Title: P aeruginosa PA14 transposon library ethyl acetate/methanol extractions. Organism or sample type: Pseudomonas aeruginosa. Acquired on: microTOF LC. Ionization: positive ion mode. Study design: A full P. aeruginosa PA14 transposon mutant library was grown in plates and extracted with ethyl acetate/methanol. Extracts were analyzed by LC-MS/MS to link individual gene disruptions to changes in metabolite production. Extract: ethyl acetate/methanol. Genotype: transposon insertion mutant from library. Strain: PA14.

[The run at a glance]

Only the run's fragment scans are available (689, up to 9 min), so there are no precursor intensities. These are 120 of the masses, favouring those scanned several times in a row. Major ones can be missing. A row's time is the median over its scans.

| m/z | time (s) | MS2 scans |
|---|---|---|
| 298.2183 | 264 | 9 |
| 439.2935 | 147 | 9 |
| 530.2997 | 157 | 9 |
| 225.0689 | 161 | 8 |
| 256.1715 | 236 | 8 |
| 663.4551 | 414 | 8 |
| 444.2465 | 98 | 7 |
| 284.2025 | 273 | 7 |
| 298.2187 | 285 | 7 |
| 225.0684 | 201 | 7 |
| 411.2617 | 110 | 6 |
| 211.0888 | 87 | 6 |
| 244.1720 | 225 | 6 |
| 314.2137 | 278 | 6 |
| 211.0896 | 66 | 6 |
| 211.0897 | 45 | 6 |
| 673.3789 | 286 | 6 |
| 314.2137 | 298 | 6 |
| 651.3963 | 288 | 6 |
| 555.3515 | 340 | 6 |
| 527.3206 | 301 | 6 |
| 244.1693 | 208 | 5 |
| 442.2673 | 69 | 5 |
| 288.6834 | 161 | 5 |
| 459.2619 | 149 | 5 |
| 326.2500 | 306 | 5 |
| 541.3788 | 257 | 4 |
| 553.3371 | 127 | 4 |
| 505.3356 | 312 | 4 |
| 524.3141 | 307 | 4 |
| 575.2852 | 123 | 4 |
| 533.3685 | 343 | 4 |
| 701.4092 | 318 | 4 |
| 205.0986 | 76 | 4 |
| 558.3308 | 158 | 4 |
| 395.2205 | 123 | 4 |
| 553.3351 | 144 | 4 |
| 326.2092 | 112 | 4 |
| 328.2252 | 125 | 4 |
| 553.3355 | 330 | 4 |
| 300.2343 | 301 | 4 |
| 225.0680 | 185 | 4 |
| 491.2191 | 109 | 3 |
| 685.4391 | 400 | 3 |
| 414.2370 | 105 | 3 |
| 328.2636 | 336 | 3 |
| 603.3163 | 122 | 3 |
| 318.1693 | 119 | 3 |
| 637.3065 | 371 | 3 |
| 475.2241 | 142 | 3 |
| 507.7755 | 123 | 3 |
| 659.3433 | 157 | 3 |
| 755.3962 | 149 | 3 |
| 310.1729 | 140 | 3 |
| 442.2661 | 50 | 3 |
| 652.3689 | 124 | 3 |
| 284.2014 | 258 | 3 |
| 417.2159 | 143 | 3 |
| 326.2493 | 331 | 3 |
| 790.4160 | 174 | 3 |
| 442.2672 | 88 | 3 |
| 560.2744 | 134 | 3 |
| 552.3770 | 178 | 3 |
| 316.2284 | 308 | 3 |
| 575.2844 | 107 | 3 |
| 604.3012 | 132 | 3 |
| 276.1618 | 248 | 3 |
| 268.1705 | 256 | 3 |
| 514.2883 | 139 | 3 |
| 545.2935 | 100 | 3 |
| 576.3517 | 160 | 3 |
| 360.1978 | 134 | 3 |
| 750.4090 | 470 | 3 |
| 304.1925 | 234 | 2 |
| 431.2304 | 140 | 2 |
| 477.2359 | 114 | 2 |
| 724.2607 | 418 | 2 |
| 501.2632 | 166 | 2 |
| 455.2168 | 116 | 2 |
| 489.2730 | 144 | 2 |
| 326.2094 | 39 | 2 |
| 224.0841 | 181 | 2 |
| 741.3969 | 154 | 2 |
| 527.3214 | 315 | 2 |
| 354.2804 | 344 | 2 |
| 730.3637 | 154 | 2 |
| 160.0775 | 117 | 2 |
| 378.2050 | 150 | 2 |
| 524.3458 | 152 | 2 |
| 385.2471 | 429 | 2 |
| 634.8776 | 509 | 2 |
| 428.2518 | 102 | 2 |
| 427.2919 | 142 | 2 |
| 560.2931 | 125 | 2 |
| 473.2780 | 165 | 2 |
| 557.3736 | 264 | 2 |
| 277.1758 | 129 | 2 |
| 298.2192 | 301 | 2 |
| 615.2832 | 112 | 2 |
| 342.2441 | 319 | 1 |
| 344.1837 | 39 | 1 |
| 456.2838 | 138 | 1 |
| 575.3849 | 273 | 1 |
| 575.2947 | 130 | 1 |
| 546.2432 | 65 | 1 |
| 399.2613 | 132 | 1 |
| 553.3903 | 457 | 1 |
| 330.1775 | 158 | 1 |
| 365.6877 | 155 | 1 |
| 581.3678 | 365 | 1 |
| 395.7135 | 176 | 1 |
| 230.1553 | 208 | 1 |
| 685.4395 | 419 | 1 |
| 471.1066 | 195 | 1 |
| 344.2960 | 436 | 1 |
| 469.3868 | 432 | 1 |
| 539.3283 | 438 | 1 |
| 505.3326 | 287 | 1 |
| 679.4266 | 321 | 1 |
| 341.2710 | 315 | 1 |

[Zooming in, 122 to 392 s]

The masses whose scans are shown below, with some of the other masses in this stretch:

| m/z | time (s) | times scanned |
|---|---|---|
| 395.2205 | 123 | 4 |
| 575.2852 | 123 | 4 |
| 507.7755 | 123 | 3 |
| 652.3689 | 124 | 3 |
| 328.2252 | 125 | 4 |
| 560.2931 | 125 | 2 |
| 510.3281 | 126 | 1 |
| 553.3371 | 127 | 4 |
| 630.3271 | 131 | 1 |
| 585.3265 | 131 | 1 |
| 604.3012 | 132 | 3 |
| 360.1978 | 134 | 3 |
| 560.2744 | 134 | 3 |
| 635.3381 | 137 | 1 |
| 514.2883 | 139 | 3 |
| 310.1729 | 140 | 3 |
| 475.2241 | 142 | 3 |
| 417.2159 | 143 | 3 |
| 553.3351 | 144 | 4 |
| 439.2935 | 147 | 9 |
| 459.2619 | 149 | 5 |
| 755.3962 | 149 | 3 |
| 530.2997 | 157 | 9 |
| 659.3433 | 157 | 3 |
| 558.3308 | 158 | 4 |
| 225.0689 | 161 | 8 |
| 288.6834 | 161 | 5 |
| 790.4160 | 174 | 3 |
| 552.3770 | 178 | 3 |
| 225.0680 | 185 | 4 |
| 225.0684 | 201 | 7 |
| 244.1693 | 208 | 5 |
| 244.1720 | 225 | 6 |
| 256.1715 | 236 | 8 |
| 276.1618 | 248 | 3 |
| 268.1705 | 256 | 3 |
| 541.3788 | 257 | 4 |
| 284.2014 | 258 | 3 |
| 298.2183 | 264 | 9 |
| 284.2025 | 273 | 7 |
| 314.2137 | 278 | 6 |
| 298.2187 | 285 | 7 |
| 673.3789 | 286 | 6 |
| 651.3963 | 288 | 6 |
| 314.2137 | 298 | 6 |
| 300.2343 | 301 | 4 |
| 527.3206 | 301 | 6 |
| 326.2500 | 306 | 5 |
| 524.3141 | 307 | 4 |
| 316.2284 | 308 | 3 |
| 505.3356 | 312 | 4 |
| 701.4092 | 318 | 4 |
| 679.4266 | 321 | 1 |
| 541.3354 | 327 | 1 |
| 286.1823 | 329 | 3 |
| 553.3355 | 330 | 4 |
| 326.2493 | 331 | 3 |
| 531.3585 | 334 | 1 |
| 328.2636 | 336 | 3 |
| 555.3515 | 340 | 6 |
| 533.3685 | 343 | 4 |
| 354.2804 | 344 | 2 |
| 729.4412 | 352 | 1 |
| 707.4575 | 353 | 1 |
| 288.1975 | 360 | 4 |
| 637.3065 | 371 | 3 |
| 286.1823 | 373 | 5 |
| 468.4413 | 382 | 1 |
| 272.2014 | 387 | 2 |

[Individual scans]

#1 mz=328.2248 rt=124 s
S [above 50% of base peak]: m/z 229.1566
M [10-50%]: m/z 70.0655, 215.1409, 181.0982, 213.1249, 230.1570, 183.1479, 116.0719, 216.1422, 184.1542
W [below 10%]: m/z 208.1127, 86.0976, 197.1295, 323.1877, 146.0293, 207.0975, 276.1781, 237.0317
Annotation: Likely formula C16H29N3O4 ([M+H]+, ion C16H30N3O4+). (p = 0.94).
Possible structures for C16H29N3O4 [M+H]+ (probability): Diprotin B, CC(C)CC(NC(=O)C1CCCN1C(=O)C(N)C(C)C)C(=O)O: 0.14; CCC(C)C(NC(=O)C1CCCN1C(=O)C(N)C(C)C)C(=O)O: 0.10; other: 0.76
Peak formulas, by exact mass: 70.0655 C4H8N+; 86.0976 C5H12N+; 116.0719 C5H10NO2+; 181.0982 C9H13N2O2+; 183.1479 C10H19N2O+; 197.1295 C10H17N2O2+; 229.1566 C11H21N2O3+ (loss of C5H9NO)

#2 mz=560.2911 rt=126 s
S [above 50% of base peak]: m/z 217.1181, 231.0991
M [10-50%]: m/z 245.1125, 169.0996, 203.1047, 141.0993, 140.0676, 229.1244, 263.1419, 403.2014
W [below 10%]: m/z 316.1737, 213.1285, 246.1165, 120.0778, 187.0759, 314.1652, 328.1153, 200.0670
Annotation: Likely formula C24H41N5O10 ([M+H]+, ion C24H42N5O10+). (p = 0.92). Class: Polypeptides. This scan alone may not settle the call.
Possible structures for C24H41N5O10 [M+H]+ (probability): CCC(C)C(NC(=O)C(CCC(=O)O)NC(=O)C(N)C(C)O)C(=O)N1CCCC1C(=O)NC(C(=O)O)C(C)O (in silico): 0.11; CC(C)CC(NC(=O)C(CCC(=O)O)NC(=O)C(N)C(C)O)C(=O)N1CCCC1C(=O)NC(C(=O)O)C(C)O (in silico): 0.07; other: 0.82
Peak formulas, by exact mass: 120.0778 C3H10N3O2+; 169.0996 C13H13+; 187.0759 C12H11O2+; 200.0670 C7H10N3O4+; 213.1285 C15H17O+; 217.1181 C9H17N2O4+; 229.1244 C15H17O2+; 245.1125 C10H17N2O5+; 314.1652 C9H24N5O7+; 328.1153 C13H18N3O7+; 403.2014 C13H31N4O10+

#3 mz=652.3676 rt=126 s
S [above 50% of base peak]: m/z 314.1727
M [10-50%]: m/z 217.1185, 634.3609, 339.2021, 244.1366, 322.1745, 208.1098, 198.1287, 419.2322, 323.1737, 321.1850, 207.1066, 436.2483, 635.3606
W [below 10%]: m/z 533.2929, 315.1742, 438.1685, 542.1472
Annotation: Likely formula C30H49N7O9 ([M+H]+, ion C30H50N7O9+). (p = 0.82).
Possible structures for C30H49N7O9 [M+H]+ (probability): CC(C)CC(NC(=O)C1CCCN1C(=O)C(N)CCC(N)=O)C(=O)N1CCCC1C(=O)N1CCCC1C(=O)NC(C(=O)O)C(C)O (in silico): 0.13; other: 0.87
Peak formulas, by exact mass: 438.1685 C17H24N7O7+; 634.3609 C30H48N7O8+ (loss of H2O)

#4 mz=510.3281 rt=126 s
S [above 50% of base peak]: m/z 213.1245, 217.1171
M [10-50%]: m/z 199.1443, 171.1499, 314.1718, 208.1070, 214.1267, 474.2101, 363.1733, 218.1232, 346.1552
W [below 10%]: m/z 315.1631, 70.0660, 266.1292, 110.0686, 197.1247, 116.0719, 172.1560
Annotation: [M+H]+ of C25H43N5O6; a weak lead is CC(C)C(N)C(=O)NC(C(=O)NC(C(=O)N1CCCC1C(=O)N1CCCC1C(=O)O)C(C)C)C(C)C or something close to it. This scan alone may not settle the call. (p = 0.66).
Peak formulas, by exact mass: 70.0660 C4H8N+; 116.0719 C5H10NO2+; 171.1499 C9H19N2O+; 197.1247 C5H17N4O4+; 199.1443 C10H19N2O2+; 208.1070 C10H14N3O2+; 213.1245 C10H17N2O3+; 217.1171 C9H17N2O4+; 266.1292 C16H16N3O+; 314.1718 C14H24N3O5+; 315.1631 C13H23N4O5+

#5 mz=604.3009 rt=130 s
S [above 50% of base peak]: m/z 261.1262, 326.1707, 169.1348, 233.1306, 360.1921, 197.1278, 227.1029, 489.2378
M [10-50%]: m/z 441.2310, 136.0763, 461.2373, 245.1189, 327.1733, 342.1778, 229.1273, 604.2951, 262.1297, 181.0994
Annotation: [M+H]+ of C29H41N5O9; a weak lead is beta-casochemotide-1, CC(C)C(NC(=O)C1CCCN1C(=O)C(N)Cc1ccc(O)cc1)C(=O)NC(CCC(=O)O)C(=O)N1CCCC1C(=O)O or something close to it. This scan alone may not settle the call. (p = 0.54).
Peak formulas, by exact mass: 136.0763 C8H10NO+; 169.1348 C9H17N2O+; 181.0994 C14H13+; 197.1278 C10H17N2O2+; 227.1029 C10H15N2O4+; 229.1273 C9H17N4O3+; 245.1189 C15H17O3+; 461.2373 C23H33N4O6+; 489.2378 C24H33N4O7+; 604.2951 C29H42N5O9+ precursor

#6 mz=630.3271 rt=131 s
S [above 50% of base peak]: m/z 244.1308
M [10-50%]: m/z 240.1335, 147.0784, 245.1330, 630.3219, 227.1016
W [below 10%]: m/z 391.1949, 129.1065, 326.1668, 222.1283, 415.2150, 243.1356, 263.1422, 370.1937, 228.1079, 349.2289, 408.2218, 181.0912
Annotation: Likely formula C30H43N7O8 ([M+H]+, ion C30H44N7O8+). This scan alone may not settle the call. (p = 0.77).
Possible structures for C30H43N7O8 [M+H]+ (probability): NCCCCC(NC(=O)C1CCC(=O)N1)C(=O)NC(Cc1ccccc1)C(=O)N1CCCC1C(=O)NC(CCC(N)=O)C(=O)O (in silico): 0.16; other: 0.84
Peak formulas, by exact mass: 240.1335 C11H18N3O3+; 630.3219 C30H44N7O8+ precursor

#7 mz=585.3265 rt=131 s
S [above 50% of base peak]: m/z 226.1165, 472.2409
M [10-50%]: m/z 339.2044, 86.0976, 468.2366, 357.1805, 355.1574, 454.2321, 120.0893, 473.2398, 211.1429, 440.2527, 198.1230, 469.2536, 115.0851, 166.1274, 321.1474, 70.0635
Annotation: Ion formula probably C26H45N6O9+. (p = 0.56).
Peak formulas, by exact mass: 70.0635 C4H8N+; 86.0976 C5H12N+; 198.1230 C9H16N3O2+; 211.1429 C11H19N2O2+; 357.1805 C15H25N4O6+; 468.2366 C22H34N3O8+

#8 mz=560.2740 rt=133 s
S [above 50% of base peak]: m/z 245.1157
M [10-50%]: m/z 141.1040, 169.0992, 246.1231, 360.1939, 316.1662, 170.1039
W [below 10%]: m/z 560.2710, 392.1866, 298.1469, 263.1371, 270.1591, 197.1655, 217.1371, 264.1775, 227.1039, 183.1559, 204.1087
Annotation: [M+H]+ of C27H37N5O8; a weak lead is CC(N)C(=O)N1CCCC1C(=O)NC(Cc1ccccc1)C(=O)N1CCCC1C(=O)NC(CCC(=O)O)C(=O)O or something close to it. This scan alone may not settle the call. (p = 0.68).
Peak formulas, by exact mass: 141.1040 C7H13N2O+; 169.0992 C13H13+; 197.1655 C11H21N2O+; 246.1231 C13H16N3O2+; 392.1866 C24H26NO4+; 560.2710 C27H38N5O8+ precursor

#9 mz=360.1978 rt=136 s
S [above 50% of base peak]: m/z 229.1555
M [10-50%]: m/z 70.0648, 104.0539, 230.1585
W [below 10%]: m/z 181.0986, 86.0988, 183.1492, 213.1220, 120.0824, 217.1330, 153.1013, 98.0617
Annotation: Ion formula probably C16H30N3O4S+. This scan alone may not settle the call. (p = 0.51).
Possible structures for C16H29N3O4S [M+H]+ (probability): Met-Pro-Ile, CCC(C)C(NC(=O)C1CCCN1C(=O)C(N)CCSC)C(=O)O: 0.18; Met-Pro-Leu, CSCCC(N)C(=O)N1CCCC1C(=O)NC(CC(C)C)C(=O)O: 0.04; other: 0.78
Peak formulas, by exact mass: 70.0648 C4H8N+; 104.0539 C4H10NS+; 153.1013 C8H13N2O+; 183.1492 C10H19N2O+; 213.1220 C10H17N2O3+; 217.1330 C13H17N2O+; 229.1555 C11H21N2O3+

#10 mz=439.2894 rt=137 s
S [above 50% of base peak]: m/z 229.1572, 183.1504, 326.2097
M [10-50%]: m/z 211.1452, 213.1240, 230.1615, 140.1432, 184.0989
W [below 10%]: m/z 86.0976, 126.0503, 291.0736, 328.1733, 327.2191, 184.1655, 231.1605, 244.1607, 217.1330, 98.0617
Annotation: Likely formula C22H38N4O5 ([M+H]+, ion C22H39N4O5+). (p = 0.84). Class: Polypeptides. This scan alone may not settle the call.
Possible structures for C22H38N4O5 [M+H]+ (probability): CCC(C)C(N)C(=O)N1CCCC1C(=O)NC(CC(C)C)C(=O)N1CCCC1C(=O)O (in silico): 0.06; CC(C)CC(N)C(=O)N1CCCC1C(=O)NC(CC(C)C)C(=O)N1CCCC1C(=O)O (in silico): 0.05; CCC(C)C(NC(=O)C1CCCN1C(=O)C(N)CC(C)C)C(=O)N1CCCC1C(=O)O (in silico): 0.03; other: 0.86
Peak formulas, by exact mass: 86.0976 C5H12N+; 98.0617 C5H8NO+; 140.1432 C9H18N+; 183.1504 C10H19N2O+; 211.1452 C11H19N2O2+; 213.1240 C10H17N2O3+; 217.1330 C13H17N2O+

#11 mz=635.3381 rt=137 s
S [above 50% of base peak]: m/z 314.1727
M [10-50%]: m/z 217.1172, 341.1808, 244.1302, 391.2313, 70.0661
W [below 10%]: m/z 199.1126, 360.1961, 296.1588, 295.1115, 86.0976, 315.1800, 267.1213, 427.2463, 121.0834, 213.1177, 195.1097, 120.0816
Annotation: Ion formula probably C30H47N6O9+. This scan alone may not settle the call. (p = 0.66).
Peak formulas, by exact mass: 70.0661 C4H8N+; 86.0976 C5H12N+; 120.0816 C8H10N+; 195.1097 C5H15N4O4+; 213.1177 C5H17N4O5+; 244.1302 C10H18N3O4+; 360.1961 C12H30N3O9+

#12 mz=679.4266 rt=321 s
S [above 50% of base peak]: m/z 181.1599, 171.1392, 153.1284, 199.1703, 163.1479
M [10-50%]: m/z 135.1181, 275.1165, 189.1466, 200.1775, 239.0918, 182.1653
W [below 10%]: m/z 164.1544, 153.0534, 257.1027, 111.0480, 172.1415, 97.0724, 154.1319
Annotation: [M+H]+ of C34H62O13; a weak lead is CCCCCCCCCC(CC(=O)OC(CCCCCCC)CC(=O)O)OC1OC(C)C(O)C(O)C1OC1OC(C)C(O)C(O)C1O or something close to it. (p = 0.52). Class: Fatty Acyls.
Possible structures for C34H62O13 [M+H]+ (probability): CCCCCCCCCC(CC(=O)OC(CCCCCCC)CC(=O)O)OC1OC(C)C(O)C(O)C1OC1OC(C)C(O)C(O)C1O: 0.18; CCCCCCCCCC(CC(=O)O)OC(=O)CC(CCCCCCC)OC1OC(C)C(O)C(O)C1OC1OC(C)C(O)C(O)C1O: 0.14; other: 0.68
Peak formulas, by exact mass: 135.1181 C10H15+; 153.0534 C8H9O3+; 153.1284 C10H17O+; 163.1479 C12H19+; 171.1392 C10H19O2+; 181.1599 C12H21O+; 189.1466 C10H21O3+; 199.1703 C12H23O2+; 239.0918 C12H15O5+; 257.1027 C12H17O6+

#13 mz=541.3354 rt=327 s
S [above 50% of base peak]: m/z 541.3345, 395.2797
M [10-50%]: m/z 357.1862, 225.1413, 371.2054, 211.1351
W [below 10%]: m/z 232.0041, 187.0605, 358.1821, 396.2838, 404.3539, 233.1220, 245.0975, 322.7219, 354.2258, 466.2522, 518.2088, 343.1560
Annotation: Ion formula probably C27H50NaO9+. (p = 0.55).
Possible structures for C27H50O9 [M+Na]+ (probability): CCCCCCCC(COC1OC(C)C(O)C(O)C1O)CC(=O)OC(CCCCCCC)CC(=O)O: 0.10; other: 0.90
Peak formulas, by exact mass: 187.0605 C8H11O5+; 211.1351 C12H19O3+; 357.1862 C16H30NaO7+; 541.3345 C27H50NaO9+ precursor

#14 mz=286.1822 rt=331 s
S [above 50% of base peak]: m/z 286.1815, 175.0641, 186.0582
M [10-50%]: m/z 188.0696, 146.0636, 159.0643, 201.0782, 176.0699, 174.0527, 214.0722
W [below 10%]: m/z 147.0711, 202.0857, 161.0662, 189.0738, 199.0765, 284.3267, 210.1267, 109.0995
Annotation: Likely calcium adduct ion: CaC15H29NNa+. (p = 0.79)

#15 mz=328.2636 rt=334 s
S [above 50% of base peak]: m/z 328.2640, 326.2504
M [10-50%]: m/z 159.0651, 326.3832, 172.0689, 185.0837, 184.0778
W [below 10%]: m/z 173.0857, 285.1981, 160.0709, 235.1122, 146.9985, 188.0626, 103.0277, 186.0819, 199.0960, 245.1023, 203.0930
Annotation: Ion formula probably C22H34NO+. This scan alone may not settle the call.

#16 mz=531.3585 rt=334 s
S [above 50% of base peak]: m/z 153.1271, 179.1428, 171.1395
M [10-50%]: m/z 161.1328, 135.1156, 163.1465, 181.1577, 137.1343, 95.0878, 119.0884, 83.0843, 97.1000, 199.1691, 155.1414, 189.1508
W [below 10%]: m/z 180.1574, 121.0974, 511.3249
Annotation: Likely formula C28H50O9 ([M+H]+, ion C28H51O9+). (p = 0.90).
Peak formulas, by exact mass: 83.0843 C6H11+; 97.1000 C7H13+; 135.1156 C10H15+; 137.1343 C10H17+; 153.1271 C10H17O+; 155.1414 C10H19O+; 161.1328 C12H17+; 163.1465 C12H19+; 171.1395 C10H19O2+; 179.1428 C12H19O+; 181.1577 C12H21O+; 199.1691 C12H23O2+

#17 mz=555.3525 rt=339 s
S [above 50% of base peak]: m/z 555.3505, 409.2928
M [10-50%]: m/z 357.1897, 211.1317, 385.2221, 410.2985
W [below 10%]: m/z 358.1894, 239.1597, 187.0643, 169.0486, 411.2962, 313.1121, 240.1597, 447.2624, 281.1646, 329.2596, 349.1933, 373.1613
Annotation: [M+Na]+ of C28H52O9; a weak lead is CCCCCCCCCC(CC(=O)O)OC(=O)CC(CCCCCCC)OC1OC(C)C(O)C(O)C1O or something close to it. (p = 0.51). Class: Fatty Acyls.
Possible structures for C28H52O9 [M+Na]+ (probability): CCCCCCCCCC(CC(=O)O)OC(=O)CC(CCCCCCC)OC1OC(C)C(O)C(O)C1O: 0.41; CCCCCCCCCC(CC(=O)OC(CCCCCCC)CC(=O)O)OC1OC(C)C(O)C(O)C1O: 0.14; other: 0.45
Peak formulas, by exact mass: 239.1597 C12H24NaO3+; 409.2928 C22H42NaO5+; 555.3505 C28H52NaO9+ precursor

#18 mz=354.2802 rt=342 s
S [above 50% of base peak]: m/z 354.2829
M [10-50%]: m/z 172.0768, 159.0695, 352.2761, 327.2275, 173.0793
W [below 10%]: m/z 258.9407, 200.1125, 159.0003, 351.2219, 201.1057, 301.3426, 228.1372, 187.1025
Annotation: Ion formula probably C24H36NO+.

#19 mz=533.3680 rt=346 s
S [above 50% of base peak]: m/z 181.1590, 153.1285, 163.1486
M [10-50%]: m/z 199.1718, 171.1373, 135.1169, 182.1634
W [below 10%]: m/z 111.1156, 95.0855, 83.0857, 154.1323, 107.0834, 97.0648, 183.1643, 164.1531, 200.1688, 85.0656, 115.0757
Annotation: Elutes with scan 17, and together they fit one molecule, C28H52O9, as [M+Na]+ there and [M+H]+ here. From this scan alone: [M+H]+ of C28H52O9; a weak lead is CCCCCCCCCC(CC(=O)OC(CCCCCCC)CC(=O)O)OC1OC(C)C(O)C(O)C1O or something close to it. (p = 0.52). Class: Fatty Acyls.
Possible structures for C28H52O9 [M+H]+ (probability): CCCCCCCCCC(CC(=O)OC(CCCCCCC)CC(=O)O)OC1OC(C)C(O)C(O)C1O: 0.26; CCCCCCCCCC(CC(=O)O)OC(=O)CC(CCCCCCC)OC1OC(C)C(O)C(O)C1O: 0.18; other: 0.56
Peak formulas, by exact mass: 83.0857 C6H11+; 85.0656 C5H9O+; 95.0855 C7H11+; 97.0648 C6H9O+; 111.1156 C8H15+; 115.0757 C6H11O2+; 135.1169 C10H15+; 153.1285 C10H17O+; 163.1486 C12H19+; 171.1373 C10H19O2+; 181.1590 C12H21O+

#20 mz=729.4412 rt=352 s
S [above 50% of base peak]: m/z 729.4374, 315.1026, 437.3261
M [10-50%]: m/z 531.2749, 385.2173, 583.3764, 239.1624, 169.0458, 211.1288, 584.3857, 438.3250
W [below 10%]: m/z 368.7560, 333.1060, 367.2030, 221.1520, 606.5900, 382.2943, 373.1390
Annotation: Likely formula C36H66O13 ([M+Na]+, ion C36H66NaO13+). (p = 0.81).
Possible structures for C36H66O13 [M+Na]+ (probability): CCCCCCCCCC(CC(=O)O)OC(=O)CC(CCCCCCCCC)OC1OC(C)C(O)C(O)C1OC1OC(C)C(O)C(O)C1O: 0.48; other: 0.52
Peak formulas, by exact mass: 169.0458 C6H10NaO4+; 211.1288 C10H20NaO3+; 583.3764 C30H56NaO9+; 729.4374 C36H66NaO13+ precursor

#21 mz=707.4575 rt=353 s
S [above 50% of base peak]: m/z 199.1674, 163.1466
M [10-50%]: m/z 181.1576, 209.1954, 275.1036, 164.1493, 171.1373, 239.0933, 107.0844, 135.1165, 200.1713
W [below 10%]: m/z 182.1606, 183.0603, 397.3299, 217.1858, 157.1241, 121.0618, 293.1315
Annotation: Appears at about the same time as scan 20, and the two masses fit one molecule, C36H66O13, as [M+Na]+ there and [M+H]+ here. The ion is then C36H67O13+.
Possible structures for C36H66O13 [M+H]+ (probability): CCCCCCCCCC(CC(=O)O)OC(=O)CC(CCCCCCCCC)OC1OC(C)C(O)C(O)C1OC1OC(C)C(O)C(O)C1O: 0.15; other: 0.85
Peak formulas, by exact mass: 107.0844 C8H11+; 135.1165 C10H15+; 157.1241 C9H17O2+; 163.1466 C12H19+; 171.1373 C10H19O2+; 181.1576 C12H21O+; 199.1674 C12H23O2+; 239.0933 C12H15O5+; 275.1036 C19H15O2+; 293.1315 C23H17+; 397.3299 C24H45O4+

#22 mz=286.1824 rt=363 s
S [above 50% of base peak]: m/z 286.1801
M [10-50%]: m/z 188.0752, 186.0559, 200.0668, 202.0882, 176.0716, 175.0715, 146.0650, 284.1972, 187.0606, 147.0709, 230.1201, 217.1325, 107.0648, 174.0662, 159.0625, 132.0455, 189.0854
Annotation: Ion formula probably C18H24NO2+. This scan alone may not settle the call.

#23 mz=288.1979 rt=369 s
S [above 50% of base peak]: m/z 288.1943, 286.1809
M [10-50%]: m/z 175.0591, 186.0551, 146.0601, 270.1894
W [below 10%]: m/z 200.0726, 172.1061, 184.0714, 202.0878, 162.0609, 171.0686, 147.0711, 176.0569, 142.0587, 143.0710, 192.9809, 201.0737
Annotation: Ion formula probably C18H26NO2+.

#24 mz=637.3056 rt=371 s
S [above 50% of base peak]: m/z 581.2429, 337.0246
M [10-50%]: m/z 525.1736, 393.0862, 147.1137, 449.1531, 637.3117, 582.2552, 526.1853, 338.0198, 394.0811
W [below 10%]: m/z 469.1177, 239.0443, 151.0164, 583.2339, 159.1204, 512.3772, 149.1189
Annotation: Ion formula probably C33H51O8P2+. (p = 0.58).
Possible structures for C33H50O8P2 [M+H]+ (probability): CC(C)(C)c1ccc(OP2(=O)OCC3(CO2)COP(=O)(Oc2ccc(C(C)(C)C)cc2C(C)(C)C)OC3)c(C(C)(C)C)c1: 0.47; other: 0.53
Peak formulas, by exact mass: 393.0862 C15H23O8P2+; 449.1531 C19H31O8P2+; 469.1177 C21H27O8P2+; 581.2429 C29H43O8P2+ (loss of C4H8); 637.3117 C33H51O8P2+ precursor

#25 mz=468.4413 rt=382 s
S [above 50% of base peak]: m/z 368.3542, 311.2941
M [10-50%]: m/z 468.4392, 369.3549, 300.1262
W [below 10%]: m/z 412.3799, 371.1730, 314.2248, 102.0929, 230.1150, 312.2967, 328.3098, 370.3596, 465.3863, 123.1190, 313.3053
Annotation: [M+H]+ of C29H57NO3; a weak lead is CCCCCCCCCCCCCCCCCC(=O)OCCN1C(C)(C)CC(O)CC1(C)C or something close to it. (p = 0.60). Class: Fatty Acyls.
Peak formulas, by exact mass: 102.0929 C5H12NO+; 311.2941 C20H39O2+; 368.3542 C23H46NO2+; 412.3799 C25H50NO3+ (loss of C4H8); 468.4392 C29H58NO3+ precursor

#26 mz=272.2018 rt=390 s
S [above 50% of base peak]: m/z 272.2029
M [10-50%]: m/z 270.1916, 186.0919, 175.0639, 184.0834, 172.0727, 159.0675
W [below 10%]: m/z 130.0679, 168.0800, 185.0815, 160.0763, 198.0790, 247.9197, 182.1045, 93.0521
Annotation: Likely formula C18H25NO ([M+H]+, ion C18H26NO+).

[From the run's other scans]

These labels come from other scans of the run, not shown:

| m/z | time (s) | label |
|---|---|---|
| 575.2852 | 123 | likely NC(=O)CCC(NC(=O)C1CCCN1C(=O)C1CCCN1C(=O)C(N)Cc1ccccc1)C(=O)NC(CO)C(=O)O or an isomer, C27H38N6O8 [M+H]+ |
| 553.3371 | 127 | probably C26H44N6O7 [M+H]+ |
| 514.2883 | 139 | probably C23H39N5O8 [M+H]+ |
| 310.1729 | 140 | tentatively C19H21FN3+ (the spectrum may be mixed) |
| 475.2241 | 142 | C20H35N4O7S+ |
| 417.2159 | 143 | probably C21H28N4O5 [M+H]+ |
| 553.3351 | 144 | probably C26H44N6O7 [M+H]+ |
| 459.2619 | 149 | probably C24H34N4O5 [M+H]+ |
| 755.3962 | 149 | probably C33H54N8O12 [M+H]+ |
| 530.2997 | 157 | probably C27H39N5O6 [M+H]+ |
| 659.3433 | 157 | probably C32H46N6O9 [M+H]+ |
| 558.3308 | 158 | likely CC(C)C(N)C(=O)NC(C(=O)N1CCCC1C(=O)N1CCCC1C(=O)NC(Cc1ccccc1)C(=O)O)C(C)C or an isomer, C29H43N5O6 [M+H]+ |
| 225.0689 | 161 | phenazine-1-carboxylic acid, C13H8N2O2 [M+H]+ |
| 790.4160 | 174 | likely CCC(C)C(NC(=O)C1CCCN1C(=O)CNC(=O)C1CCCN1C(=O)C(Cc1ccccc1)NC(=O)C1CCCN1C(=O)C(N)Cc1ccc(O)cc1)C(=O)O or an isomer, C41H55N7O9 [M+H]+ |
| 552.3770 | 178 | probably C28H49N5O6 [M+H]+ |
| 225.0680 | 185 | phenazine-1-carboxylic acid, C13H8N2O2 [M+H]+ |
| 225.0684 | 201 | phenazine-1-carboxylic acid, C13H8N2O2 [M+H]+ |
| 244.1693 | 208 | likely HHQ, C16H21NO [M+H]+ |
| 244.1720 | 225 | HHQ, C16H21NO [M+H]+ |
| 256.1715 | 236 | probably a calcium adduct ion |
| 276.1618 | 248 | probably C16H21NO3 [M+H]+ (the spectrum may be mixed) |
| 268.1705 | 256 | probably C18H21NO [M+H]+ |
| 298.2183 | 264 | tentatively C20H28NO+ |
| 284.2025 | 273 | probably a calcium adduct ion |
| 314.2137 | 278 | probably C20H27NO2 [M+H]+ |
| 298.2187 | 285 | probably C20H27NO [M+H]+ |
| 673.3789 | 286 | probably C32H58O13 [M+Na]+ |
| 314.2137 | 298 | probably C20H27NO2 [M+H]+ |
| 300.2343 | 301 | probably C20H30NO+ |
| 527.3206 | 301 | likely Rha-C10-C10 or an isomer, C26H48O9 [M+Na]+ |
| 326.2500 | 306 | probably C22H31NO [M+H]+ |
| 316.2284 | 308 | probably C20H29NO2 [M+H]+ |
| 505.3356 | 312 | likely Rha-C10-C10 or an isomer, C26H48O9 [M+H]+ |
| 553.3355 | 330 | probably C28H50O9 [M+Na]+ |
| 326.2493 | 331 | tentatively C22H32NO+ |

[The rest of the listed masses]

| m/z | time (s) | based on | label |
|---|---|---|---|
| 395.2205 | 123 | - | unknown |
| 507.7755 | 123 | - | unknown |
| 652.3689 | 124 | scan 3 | probably C30H49N7O9 [M+H]+ |
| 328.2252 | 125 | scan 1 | probably C16H29N3O4 [M+H]+ |
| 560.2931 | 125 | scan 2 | probably C24H41N5O10 [M+H]+ |
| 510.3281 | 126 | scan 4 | tentatively CC(C)C(N)C(=O)NC(C(=O)NC(C(=O)N1CCCC1C(=O)N1CCCC1C(=O)O)C(C)C)C(C)C or an isomer, C25H43N5O6 [M+H]+ |
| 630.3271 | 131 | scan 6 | probably C30H43N7O8 [M+H]+ |
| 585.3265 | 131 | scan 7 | tentatively C26H45N6O9+ |
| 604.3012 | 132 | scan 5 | tentatively beta-casochemotide-1 or an isomer, C29H41N5O9 [M+H]+ |
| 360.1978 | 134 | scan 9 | tentatively C16H30N3O4S+ |
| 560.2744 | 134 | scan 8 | tentatively CC(N)C(=O)N1CCCC1C(=O)NC(Cc1ccccc1)C(=O)N1CCCC1C(=O)NC(CCC(=O)O)C(=O)O or an isomer, C27H37N5O8 [M+H]+ |
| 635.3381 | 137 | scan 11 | tentatively C30H47N6O9+ |
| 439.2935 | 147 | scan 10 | probably C22H38N4O5 [M+H]+ |
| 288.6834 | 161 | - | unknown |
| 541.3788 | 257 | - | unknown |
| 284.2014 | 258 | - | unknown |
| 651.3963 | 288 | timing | probably [M+H]+ of the molecule that gives 673.3789 (C32H58O13) |
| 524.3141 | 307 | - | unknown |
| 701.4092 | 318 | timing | probably [M+Na]+ of the molecule that gives 679.4266 (C34H62O13) |
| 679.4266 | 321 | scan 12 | tentatively CCCCCCCCCC(CC(=O)OC(CCCCCCC)CC(=O)O)OC1OC(C)C(O)C(O)C1OC1OC(C)C(O)C(O)C1O or an isomer, C34H62O13 [M+H]+ |
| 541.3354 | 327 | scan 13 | tentatively C27H50NaO9+ |
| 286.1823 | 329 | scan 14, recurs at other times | probably a calcium adduct ion (perhaps background, or a peak's tail) |
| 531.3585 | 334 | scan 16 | probably C28H50O9 [M+H]+ |
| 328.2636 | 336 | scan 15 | tentatively C22H34NO+ |
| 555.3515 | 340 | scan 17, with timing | tentatively CCCCCCCCCC(CC(=O)O)OC(=O)CC(CCCCCCC)OC1OC(C)C(O)C(O)C1O or an isomer, C28H52O9 [M+Na]+, though it may just be [M+Na]+ of the molecule that gives 533.3685 (C28H52O9) |
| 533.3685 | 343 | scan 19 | tentatively CCCCCCCCCC(CC(=O)OC(CCCCCCC)CC(=O)O)OC1OC(C)C(O)C(O)C1O or an isomer, C28H52O9 [M+H]+ |
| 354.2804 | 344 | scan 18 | tentatively C24H36NO+ |
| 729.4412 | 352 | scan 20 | probably C36H66O13 [M+Na]+ |
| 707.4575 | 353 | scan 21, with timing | probably [M+H]+ of the molecule that gives 729.4412 (C36H66O13) |
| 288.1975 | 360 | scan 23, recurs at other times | tentatively C18H26NO2+ (perhaps background, or a peak's tail) |
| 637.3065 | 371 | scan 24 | tentatively C33H51O8P2+ |
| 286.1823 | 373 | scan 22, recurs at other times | tentatively C18H24NO2+ (perhaps background, or a peak's tail) |
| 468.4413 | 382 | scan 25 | tentatively CCCCCCCCCCCCCCCCCC(=O)OCCN1C(C)(C)CC(O)CC1(C)C or an isomer, C29H57NO3 [M+H]+, usually a lab contaminant |
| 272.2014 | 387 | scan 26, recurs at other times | probably C18H25NO [M+H]+ (perhaps background, or a peak's tail) |

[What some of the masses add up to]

- At 286 s, 2 masses probably come from one molecule, C32H58O13: 673.3789 [M+Na]+ and 651.3963 [M+H]+.
- At 321 s, 2 masses probably come from one molecule, tentatively CCCCCCCCCC(CC(=O)OC(CCCCCCC)CC(=O)O)OC1OC(C)C(O)C(O)C1OC1OC(C)C(O)C(O)C1O or an isomer (C34H62O13): 679.4266 [M+H]+ and 701.4092 [M+Na]+.
- At 352 s, 2 masses probably come from one molecule, C36H66O13: 729.4412 [M+Na]+ and 707.4575 [M+H]+.